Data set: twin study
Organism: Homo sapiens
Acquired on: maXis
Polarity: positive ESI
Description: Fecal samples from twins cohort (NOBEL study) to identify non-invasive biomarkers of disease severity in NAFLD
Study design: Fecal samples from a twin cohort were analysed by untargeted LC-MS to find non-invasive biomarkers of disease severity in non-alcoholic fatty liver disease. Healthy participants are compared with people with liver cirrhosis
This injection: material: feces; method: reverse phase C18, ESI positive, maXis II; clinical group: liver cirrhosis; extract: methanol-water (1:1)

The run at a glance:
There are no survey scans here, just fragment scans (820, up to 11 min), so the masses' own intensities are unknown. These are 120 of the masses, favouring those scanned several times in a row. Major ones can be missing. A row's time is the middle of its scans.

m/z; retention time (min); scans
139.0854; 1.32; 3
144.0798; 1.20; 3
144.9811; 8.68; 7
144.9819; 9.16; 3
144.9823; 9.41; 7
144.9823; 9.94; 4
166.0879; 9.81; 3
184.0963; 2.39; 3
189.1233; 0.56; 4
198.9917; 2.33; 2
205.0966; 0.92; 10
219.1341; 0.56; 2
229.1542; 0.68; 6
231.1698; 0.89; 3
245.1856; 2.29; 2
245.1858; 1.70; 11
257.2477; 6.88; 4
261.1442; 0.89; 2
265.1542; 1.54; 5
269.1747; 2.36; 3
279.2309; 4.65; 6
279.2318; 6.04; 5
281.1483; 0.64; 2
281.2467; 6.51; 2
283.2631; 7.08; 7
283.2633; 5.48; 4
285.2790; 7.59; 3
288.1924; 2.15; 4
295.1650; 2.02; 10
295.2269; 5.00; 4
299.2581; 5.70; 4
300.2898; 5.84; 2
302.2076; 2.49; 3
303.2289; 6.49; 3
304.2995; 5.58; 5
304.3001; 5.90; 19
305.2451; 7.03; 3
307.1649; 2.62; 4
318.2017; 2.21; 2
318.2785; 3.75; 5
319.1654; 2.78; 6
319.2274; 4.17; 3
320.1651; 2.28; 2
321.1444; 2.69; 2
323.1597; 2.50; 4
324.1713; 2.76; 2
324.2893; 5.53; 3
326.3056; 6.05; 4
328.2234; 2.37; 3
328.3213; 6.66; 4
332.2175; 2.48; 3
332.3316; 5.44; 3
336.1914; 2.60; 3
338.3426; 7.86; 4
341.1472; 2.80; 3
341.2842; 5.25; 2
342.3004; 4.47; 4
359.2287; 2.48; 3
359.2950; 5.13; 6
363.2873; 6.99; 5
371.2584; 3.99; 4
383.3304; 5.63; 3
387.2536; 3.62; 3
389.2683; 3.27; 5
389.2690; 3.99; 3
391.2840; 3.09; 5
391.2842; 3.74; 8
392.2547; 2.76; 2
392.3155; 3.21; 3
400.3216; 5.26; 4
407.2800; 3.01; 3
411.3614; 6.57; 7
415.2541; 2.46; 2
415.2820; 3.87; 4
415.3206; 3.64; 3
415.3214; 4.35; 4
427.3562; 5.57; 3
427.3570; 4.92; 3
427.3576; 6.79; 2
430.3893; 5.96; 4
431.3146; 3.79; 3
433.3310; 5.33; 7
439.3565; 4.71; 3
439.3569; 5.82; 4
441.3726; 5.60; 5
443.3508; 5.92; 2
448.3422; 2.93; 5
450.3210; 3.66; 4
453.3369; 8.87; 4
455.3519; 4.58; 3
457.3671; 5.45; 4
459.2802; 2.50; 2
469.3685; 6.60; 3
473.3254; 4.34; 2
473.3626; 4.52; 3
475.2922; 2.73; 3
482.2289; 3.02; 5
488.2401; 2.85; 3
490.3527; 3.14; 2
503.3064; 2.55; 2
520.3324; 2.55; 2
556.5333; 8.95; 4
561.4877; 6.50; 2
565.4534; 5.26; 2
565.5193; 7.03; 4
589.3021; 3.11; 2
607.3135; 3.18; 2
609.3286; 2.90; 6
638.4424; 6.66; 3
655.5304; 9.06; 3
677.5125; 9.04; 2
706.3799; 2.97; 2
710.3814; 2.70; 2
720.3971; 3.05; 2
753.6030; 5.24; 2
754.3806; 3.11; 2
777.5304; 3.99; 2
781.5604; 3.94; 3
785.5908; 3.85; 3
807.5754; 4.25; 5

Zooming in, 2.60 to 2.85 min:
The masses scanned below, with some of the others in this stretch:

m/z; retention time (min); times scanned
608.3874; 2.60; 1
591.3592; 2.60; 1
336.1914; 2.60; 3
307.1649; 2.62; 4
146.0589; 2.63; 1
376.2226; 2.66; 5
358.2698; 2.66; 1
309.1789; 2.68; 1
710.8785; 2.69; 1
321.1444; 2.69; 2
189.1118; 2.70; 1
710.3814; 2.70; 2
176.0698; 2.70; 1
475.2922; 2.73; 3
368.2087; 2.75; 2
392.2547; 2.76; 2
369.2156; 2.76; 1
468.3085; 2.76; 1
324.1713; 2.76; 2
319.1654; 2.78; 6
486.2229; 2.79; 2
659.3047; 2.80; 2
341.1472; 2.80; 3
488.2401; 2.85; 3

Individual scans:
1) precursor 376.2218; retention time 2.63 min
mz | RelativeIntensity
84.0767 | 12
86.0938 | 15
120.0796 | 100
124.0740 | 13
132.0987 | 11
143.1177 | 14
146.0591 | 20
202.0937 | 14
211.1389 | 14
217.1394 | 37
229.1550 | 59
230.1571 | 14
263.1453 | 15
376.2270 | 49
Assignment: Best ion formula, uncertain: C20H30N3O4+.
Peak assignments: 229.1550 = C14H19N3+•; 146.0591 = C9H8NO+; 143.1177 = C7H15N2O+; 124.0740 = C7H10NO+; 120.0796 = C8H10N+

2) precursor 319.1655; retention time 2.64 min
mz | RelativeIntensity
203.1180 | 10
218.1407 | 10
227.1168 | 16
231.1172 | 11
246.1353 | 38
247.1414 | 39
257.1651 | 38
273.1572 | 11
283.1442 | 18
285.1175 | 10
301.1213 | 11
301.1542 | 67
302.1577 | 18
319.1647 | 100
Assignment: Ion C17H23N2O4+, likely [M+H]+ of C17H22N2O4; structure open.
Peak assignments: 319.1647 = precursor; 301.1542 = C17H21N2O3+; 273.1572 = C16H21N2O2+; 247.1414 = C14H19N2O2+; 246.1353 = C14H18N2O2+•; 227.1168 = C14H15N2O+; 218.1407 = C13H18N2O+•
Chance of each structure for C17H22N2O4 [M+H]+: CCc1c(Cc2[nH]c(C(=O)O)c(C)c2CC)[nH]c(C(=O)O)c1C (32%); none of these (68%)

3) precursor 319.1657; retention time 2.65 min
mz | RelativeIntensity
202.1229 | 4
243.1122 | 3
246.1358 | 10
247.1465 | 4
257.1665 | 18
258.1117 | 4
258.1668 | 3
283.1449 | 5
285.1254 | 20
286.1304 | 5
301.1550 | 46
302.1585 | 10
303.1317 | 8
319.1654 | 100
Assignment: Best ion formula, uncertain: C17H23N2O4+. This scan alone may not settle the call.

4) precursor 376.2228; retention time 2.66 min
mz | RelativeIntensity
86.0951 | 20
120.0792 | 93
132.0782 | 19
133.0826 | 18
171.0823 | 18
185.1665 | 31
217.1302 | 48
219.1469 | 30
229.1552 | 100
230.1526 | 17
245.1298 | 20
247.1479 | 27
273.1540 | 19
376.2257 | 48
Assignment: Best ion formula, uncertain: C20H30N3O4+.
Peak assignments: 247.1479 = C19H19+; 245.1298 = C19H17+; 230.1526 = C15H20NO+; 229.1552 = C14H19N3+•; 219.1469 = C13H19N2O+; 120.0792 = C8H10N+; 86.0951 = C5H12N+
Chance of each structure for C20H29N3O4 [M+H]+: Phe-Pro-Ile, CCC(C)C(NC(=O)C1CCCN1C(=O)C(N)Cc1ccccc1)C(=O)O (21%); CC(C)C(NC(=O)C1CCN(C(=O)C(N)Cc2ccccc2)CC1)C(=O)O (9%); Pro-Phe-Ile, CCC(C)C(NC(=O)C(Cc1ccccc1)NC(=O)C1CCCN1)C(=O)O (3%); COC(=O)C(NC(=O)C1CCCN1C(=O)C(N)Cc1ccccc1)C(C)C (in silico) (3%); none of these (64%)

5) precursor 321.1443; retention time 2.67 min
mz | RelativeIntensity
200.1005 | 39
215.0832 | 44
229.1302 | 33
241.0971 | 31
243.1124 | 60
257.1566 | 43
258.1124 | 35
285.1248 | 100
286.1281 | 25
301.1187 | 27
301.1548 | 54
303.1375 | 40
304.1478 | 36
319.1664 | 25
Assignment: Best ion formula, uncertain: C16H21N2O5+.

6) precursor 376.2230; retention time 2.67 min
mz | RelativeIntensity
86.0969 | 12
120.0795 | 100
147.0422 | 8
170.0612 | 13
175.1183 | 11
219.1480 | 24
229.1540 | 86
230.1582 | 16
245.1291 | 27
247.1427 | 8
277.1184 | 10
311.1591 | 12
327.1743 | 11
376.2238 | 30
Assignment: Ion C20H30N3O4+, likely [M+H]+ of C20H29N3O4; structure open.
Peak assignments: 376.2238 = precursor; 311.1591 = C18H21N3O2+•; 247.1427 = C14H19N2O2+; 229.1540 = C11H21N2O3+; 219.1480 = C13H19N2O+; 147.0422 = C9H7O2+; 120.0795 = C8H10N+; 86.0969 = C5H12N+
Chance of each structure for C20H29N3O4 [M+H]+: Phe-Pro-Ile, CCC(C)C(NC(=O)C1CCCN1C(=O)C(N)Cc1ccccc1)C(=O)O (39%); none of these (61%)

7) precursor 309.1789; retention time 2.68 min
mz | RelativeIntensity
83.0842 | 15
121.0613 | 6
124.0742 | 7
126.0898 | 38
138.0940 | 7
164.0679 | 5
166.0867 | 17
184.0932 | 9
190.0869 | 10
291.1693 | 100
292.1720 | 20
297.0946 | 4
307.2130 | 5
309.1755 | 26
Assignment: Best ion formula, uncertain: C16H25N2O4+. This scan alone may not settle the call.
Peak assignments: 309.1755 = precursor; 291.1693 = C16H23N2O3+; 126.0898 = C7H12NO+; 124.0742 = C7H10NO+; 83.0842 = C6H11+
Chance of each structure for C16H24N2O4 [M+H]+: C=CCC(CC=C)(C(=O)O)C(=O)NC(=O)NC1CCCCC1 (12%); none of these (88%)

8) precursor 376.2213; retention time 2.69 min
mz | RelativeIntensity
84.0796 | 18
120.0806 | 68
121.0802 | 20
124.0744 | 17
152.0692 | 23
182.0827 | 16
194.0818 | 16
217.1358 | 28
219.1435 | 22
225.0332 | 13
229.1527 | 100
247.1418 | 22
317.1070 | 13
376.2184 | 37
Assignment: Ion C20H30N3O4+, likely [M+H]+ of C20H29N3O4; structure open. This scan alone may not settle the call.
Peak assignments: 376.2184 = precursor; 247.1418 = C14H19N2O2+; 229.1527 = C11H21N2O3+; 194.0818 = C13H10N2+•; 182.0827 = C12H10N2+•; 152.0692 = C8H10NO2+; 124.0744 = C7H10NO+; 120.0806 = C8H10N+; 84.0796 = C5H10N+
Chance of each structure for C20H29N3O4 [M+H]+: Phe-Pro-Ile, CCC(C)C(NC(=O)C1CCCN1C(=O)C(N)Cc1ccccc1)C(=O)O (14%); CC(C)C(NC(=O)C1CCN(C(=O)C(N)Cc2ccccc2)CC1)C(=O)O (9%); none of these (77%)

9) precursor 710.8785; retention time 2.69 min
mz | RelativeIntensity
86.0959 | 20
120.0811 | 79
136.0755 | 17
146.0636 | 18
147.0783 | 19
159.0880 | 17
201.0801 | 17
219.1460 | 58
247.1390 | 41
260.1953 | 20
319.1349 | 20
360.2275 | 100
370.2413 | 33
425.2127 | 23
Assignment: Low-mass fragments fit 136.0755 C8H10NO+, 86.0959 C5H12N+. No confident formula. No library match.

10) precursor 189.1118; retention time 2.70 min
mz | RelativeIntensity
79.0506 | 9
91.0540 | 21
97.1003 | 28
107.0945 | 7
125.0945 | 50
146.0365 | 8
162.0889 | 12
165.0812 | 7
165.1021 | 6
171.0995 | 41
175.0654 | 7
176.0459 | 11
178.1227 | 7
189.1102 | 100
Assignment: Ion C9H17O4+, likely [M+H]+ of C9H16O4; structure open.
Peak assignments: 189.1102 = precursor; 171.0995 = C9H15O3+; 125.0945 = C8H13O+; 97.1003 = C7H13+; 91.0540 = C7H7+

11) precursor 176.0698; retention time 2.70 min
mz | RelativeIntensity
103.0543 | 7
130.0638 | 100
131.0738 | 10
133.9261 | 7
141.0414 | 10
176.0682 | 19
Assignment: Ion C10H10NO2+, likely [M+H]+ of C10H9NO2; structure open.
Peak assignments: 176.0682 = precursor; 130.0638 = C9H8N+; 103.0543 = C8H7+
Chance of each structure for C10H9NO2 [M+H]+: Indole-3-acetic acid, O=C(O)Cc1c[nH]c2ccccc12 (30%); none of these (70%)

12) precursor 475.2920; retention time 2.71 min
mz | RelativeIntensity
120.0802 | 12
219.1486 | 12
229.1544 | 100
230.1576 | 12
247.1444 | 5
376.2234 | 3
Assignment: Ion C25H39N4O5+, likely [M+H]+ of C25H38N4O5; structure open.
Peak assignments: 229.1544 = C11H21N2O3+; 219.1486 = C13H19N2O+; 120.0802 = C8H10N+
Chance of each structure for C25H38N4O5 [M+H]+: CCC(C)C(NC(=O)C1CCCN1C(=O)C(Cc1ccccc1)NC(=O)C(N)C(C)C)C(=O)O (in silico) (12%); CC(C)CC(NC(=O)C1CCCN1C(=O)C(Cc1ccccc1)NC(=O)C(N)C(C)C)C(=O)O (in silico) (5%); none of these (83%)

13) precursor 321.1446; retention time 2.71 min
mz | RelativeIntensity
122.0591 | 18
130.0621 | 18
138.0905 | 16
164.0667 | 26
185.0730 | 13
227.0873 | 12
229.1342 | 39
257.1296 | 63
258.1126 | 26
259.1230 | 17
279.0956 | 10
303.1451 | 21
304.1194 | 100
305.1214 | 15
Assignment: Best ion formula, uncertain: C16H21N2O5+. This scan alone may not settle the call.

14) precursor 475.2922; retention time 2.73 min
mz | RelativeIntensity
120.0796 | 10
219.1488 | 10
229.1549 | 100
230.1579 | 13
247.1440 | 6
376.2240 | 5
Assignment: Ion C25H39N4O5+, likely [M+H]+ of C25H38N4O5; structure open.
Peak assignments: 247.1440 = C14H19N2O2+; 229.1549 = C14H19N3+•; 219.1488 = C13H19N2O+; 120.0796 = C8H10N+
Chance of each structure for C25H38N4O5 [M+H]+: CCC(C)C(NC(=O)C1CCCN1C(=O)C(Cc1ccccc1)NC(=O)C(N)C(C)C)C(=O)O (in silico) (12%); CC(C)CC(NC(=O)C1CCCN1C(=O)C(Cc1ccccc1)NC(=O)C(N)C(C)C)C(=O)O (in silico) (5%); none of these (83%)

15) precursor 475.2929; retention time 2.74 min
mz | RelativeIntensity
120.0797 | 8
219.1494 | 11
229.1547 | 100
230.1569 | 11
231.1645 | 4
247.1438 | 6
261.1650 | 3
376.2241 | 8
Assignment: Ion C25H39N4O5+, likely [M+H]+ of C25H38N4O5; structure open.
Peak assignments: 247.1438 = C14H19N2O2+; 229.1547 = C11H21N2O3+; 120.0797 = C8H10N+
Chance of each structure for C25H38N4O5 [M+H]+: CCC(C)C(NC(=O)C1CCCN1C(=O)C(Cc1ccccc1)NC(=O)C(N)C(C)C)C(=O)O (in silico) (12%); CC(C)CC(NC(=O)C1CCCN1C(=O)C(Cc1ccccc1)NC(=O)C(N)C(C)C)C(=O)O (in silico) (5%); none of these (83%)

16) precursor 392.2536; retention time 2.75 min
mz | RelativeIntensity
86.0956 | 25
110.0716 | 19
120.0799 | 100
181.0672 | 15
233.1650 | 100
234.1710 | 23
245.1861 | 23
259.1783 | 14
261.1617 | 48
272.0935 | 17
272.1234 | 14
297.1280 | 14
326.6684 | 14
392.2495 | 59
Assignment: Ion C21H34N3O4+, likely [M+H]+ of C21H33N3O4; structure open.

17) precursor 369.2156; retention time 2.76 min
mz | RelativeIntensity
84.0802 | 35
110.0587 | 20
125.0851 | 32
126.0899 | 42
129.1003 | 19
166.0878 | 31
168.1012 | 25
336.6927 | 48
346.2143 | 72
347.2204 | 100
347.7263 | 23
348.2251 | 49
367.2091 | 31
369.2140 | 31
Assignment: Low-mass fragments fit 84.0802 C5H10N+. No confident formula. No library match.

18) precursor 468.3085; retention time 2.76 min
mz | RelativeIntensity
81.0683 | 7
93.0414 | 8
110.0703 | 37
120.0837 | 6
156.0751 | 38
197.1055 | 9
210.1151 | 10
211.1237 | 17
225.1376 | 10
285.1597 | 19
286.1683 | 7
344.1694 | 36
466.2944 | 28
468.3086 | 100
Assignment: Low-mass fragments fit 156.0751 C6H10N3O2+. No confident formula. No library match.

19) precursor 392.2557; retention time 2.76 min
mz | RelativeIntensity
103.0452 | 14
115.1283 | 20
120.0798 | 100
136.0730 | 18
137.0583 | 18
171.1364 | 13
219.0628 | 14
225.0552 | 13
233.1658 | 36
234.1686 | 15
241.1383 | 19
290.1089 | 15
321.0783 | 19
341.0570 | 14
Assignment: Best ion formula, uncertain: C21H34N3O4+. This scan alone may not settle the call.

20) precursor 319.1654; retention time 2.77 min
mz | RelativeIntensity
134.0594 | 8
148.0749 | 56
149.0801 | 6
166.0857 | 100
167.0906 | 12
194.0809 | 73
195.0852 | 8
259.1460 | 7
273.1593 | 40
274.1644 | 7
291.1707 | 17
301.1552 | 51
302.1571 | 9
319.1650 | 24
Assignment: Ion C17H23N2O4+, likely [M+H]+ of C17H22N2O4; structure open.
Peak assignments: 319.1650 = precursor; 273.1593 = C16H21N2O2+; 194.0809 = C10H12NO3+; 166.0857 = C9H12NO2+; 148.0749 = C9H10NO+; 134.0594 = C8H8NO+

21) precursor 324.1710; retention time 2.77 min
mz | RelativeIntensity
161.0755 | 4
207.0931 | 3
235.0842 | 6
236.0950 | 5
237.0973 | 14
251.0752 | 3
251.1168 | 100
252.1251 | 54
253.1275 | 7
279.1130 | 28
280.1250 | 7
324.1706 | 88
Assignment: Ion C19H22N3O2+, likely [M+H]+ of C19H21N3O2; structure open. This scan alone may not settle the call.
Peak assignments: 324.1706 = precursor; 252.1251 = C16H16N2O+•; 251.1168 = C16H15N2O+; 235.0842 = C15H11N2O+

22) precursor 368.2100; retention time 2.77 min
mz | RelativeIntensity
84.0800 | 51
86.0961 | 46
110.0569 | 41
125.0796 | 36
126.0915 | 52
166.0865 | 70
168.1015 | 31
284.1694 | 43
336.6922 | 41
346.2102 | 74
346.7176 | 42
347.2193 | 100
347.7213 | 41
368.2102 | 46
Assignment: Low-mass fragments fit 126.0915 C7H12NO+, 86.0961 C5H12N+, 84.0800 C5H10N+. No confident formula. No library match.

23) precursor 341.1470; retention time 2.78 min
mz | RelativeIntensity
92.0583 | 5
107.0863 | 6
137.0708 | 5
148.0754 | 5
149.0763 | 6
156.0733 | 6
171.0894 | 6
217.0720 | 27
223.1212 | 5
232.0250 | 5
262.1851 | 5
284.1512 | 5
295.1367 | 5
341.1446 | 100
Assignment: Comes out with scan 2, and together they fit one molecule, C17H22N2O4, as [M+H]+ there and [M+Na]+ here. The ion is then C17H22N2NaO4+.

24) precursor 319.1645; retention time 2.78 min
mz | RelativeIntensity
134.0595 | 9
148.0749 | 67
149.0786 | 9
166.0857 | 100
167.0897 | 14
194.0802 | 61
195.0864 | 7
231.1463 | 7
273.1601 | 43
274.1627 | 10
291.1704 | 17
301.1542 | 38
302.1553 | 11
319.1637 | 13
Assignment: The ion is C17H23N2O4+.
Peak assignments: 319.1637 = precursor; 301.1542 = C17H21N2O3+; 231.1463 = C14H19N2O+; 194.0802 = C10H12NO3+; 166.0857 = C9H12NO2+; 148.0749 = C9H10NO+; 134.0595 = C8H8NO+

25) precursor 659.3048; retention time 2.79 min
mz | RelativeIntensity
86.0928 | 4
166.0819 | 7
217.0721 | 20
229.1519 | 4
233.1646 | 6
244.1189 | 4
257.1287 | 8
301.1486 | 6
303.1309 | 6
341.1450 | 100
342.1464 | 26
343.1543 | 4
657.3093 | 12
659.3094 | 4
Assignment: Comes out with scan 2, and together they fit one molecule, C17H22N2O4, as [M+H]+ there and [2M+Na]+ here. So this ion is probably C34H44N4NaO8+.
Peak assignments: 233.1646 = C14H21N2O+; 217.0721 = C13H10N2Na+

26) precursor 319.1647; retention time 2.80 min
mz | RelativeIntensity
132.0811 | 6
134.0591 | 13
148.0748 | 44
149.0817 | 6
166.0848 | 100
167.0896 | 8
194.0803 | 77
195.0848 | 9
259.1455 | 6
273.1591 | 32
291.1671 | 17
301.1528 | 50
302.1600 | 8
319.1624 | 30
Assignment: The ion is C17H23N2O4+.
Peak assignments: 319.1624 = precursor; 301.1528 = C17H21N2O3+; 291.1671 = C16H23N2O3+; 273.1591 = C16H21N2O2+; 194.0803 = C10H12NO3+; 166.0848 = C9H12NO2+; 148.0748 = C9H10NO+; 134.0591 = C8H8NO+

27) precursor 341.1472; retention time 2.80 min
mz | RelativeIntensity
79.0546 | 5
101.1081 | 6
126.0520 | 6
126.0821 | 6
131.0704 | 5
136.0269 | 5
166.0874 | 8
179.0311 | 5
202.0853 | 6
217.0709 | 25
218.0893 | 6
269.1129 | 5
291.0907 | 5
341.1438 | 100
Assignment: Appears at about the same time as scan 2, and the two masses fit one molecule, C17H22N2O4, as [M+H]+ there and [M+Na]+ here. The ion is then C17H22N2NaO4+.
Peak assignments: 341.1438 = precursor; 269.1129 = C15H18NaO3+; 218.0893 = C11H15NaO3+•; 202.0853 = C12H12NO2+; 179.0311 = C7H8NaO4+; 131.0704 = C6H11O3+; 126.0520 = C4H9NNaO2+; 79.0546 = C6H7+

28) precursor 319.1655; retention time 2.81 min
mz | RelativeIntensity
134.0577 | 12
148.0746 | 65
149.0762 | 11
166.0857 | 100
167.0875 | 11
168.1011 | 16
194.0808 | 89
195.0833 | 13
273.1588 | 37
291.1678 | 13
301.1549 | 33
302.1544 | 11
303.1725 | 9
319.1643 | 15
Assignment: Ion C17H23N2O4+, likely [M+H]+ of C17H22N2O4; structure open.
Peak assignments: 319.1643 = precursor; 291.1678 = C16H23N2O3+; 273.1588 = C16H21N2O2+; 194.0808 = C10H12NO3+; 168.1011 = C9H14NO2+; 166.0857 = C9H12NO2+; 148.0746 = C9H10NO+

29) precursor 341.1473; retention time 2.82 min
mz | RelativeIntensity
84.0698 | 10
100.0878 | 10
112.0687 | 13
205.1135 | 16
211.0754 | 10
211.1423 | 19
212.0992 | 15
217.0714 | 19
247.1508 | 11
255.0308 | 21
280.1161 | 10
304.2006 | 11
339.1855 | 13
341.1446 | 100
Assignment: Appears at about the same time as scan 2, and together they fit one molecule, C17H22N2O4, as [M+H]+ there and [M+Na]+ here. So this ion is probably C17H22N2NaO4+.

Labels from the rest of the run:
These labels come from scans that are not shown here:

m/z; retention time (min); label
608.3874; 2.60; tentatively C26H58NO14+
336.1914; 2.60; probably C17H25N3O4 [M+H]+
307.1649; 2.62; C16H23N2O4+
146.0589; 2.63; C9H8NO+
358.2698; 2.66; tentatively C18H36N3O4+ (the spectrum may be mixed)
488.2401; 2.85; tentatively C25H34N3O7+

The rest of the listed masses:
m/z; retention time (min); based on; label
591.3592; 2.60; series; likely a PEG-type polymer or detergent, in a series 44.026 Da apart in neutral mass
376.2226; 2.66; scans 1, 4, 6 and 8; probably C20H29N3O4 [M+H]+
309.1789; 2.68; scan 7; tentatively C16H25N2O4+
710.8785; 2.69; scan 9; unknown
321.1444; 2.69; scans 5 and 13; tentatively C16H21N2O5+
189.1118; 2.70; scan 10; probably C9H16O4 [M+H]+
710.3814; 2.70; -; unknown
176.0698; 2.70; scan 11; probably C10H9NO2 [M+H]+
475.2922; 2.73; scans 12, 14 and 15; probably C25H38N4O5 [M+H]+
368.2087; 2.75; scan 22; unknown
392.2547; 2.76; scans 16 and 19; probably C21H33N3O4 [M+H]+
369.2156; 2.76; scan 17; unknown
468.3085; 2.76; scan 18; unknown
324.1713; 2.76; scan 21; probably C19H21N3O2 [M+H]+
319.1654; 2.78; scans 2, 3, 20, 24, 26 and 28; probably C17H22N2O4 [M+H]+
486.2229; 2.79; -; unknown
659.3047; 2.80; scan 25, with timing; probably [2M+Na]+ of the molecule that gives 319.1654 (C17H22N2O4)
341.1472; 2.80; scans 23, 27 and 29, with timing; probably [M+Na]+ of the molecule that gives 319.1654 (C17H22N2O4)

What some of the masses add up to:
- At 2.78 min, 3 masses probably come from one molecule, C17H22N2O4: 319.1654 [M+H]+, 341.1472 [M+Na]+ and 659.3047 [2M+Na]+.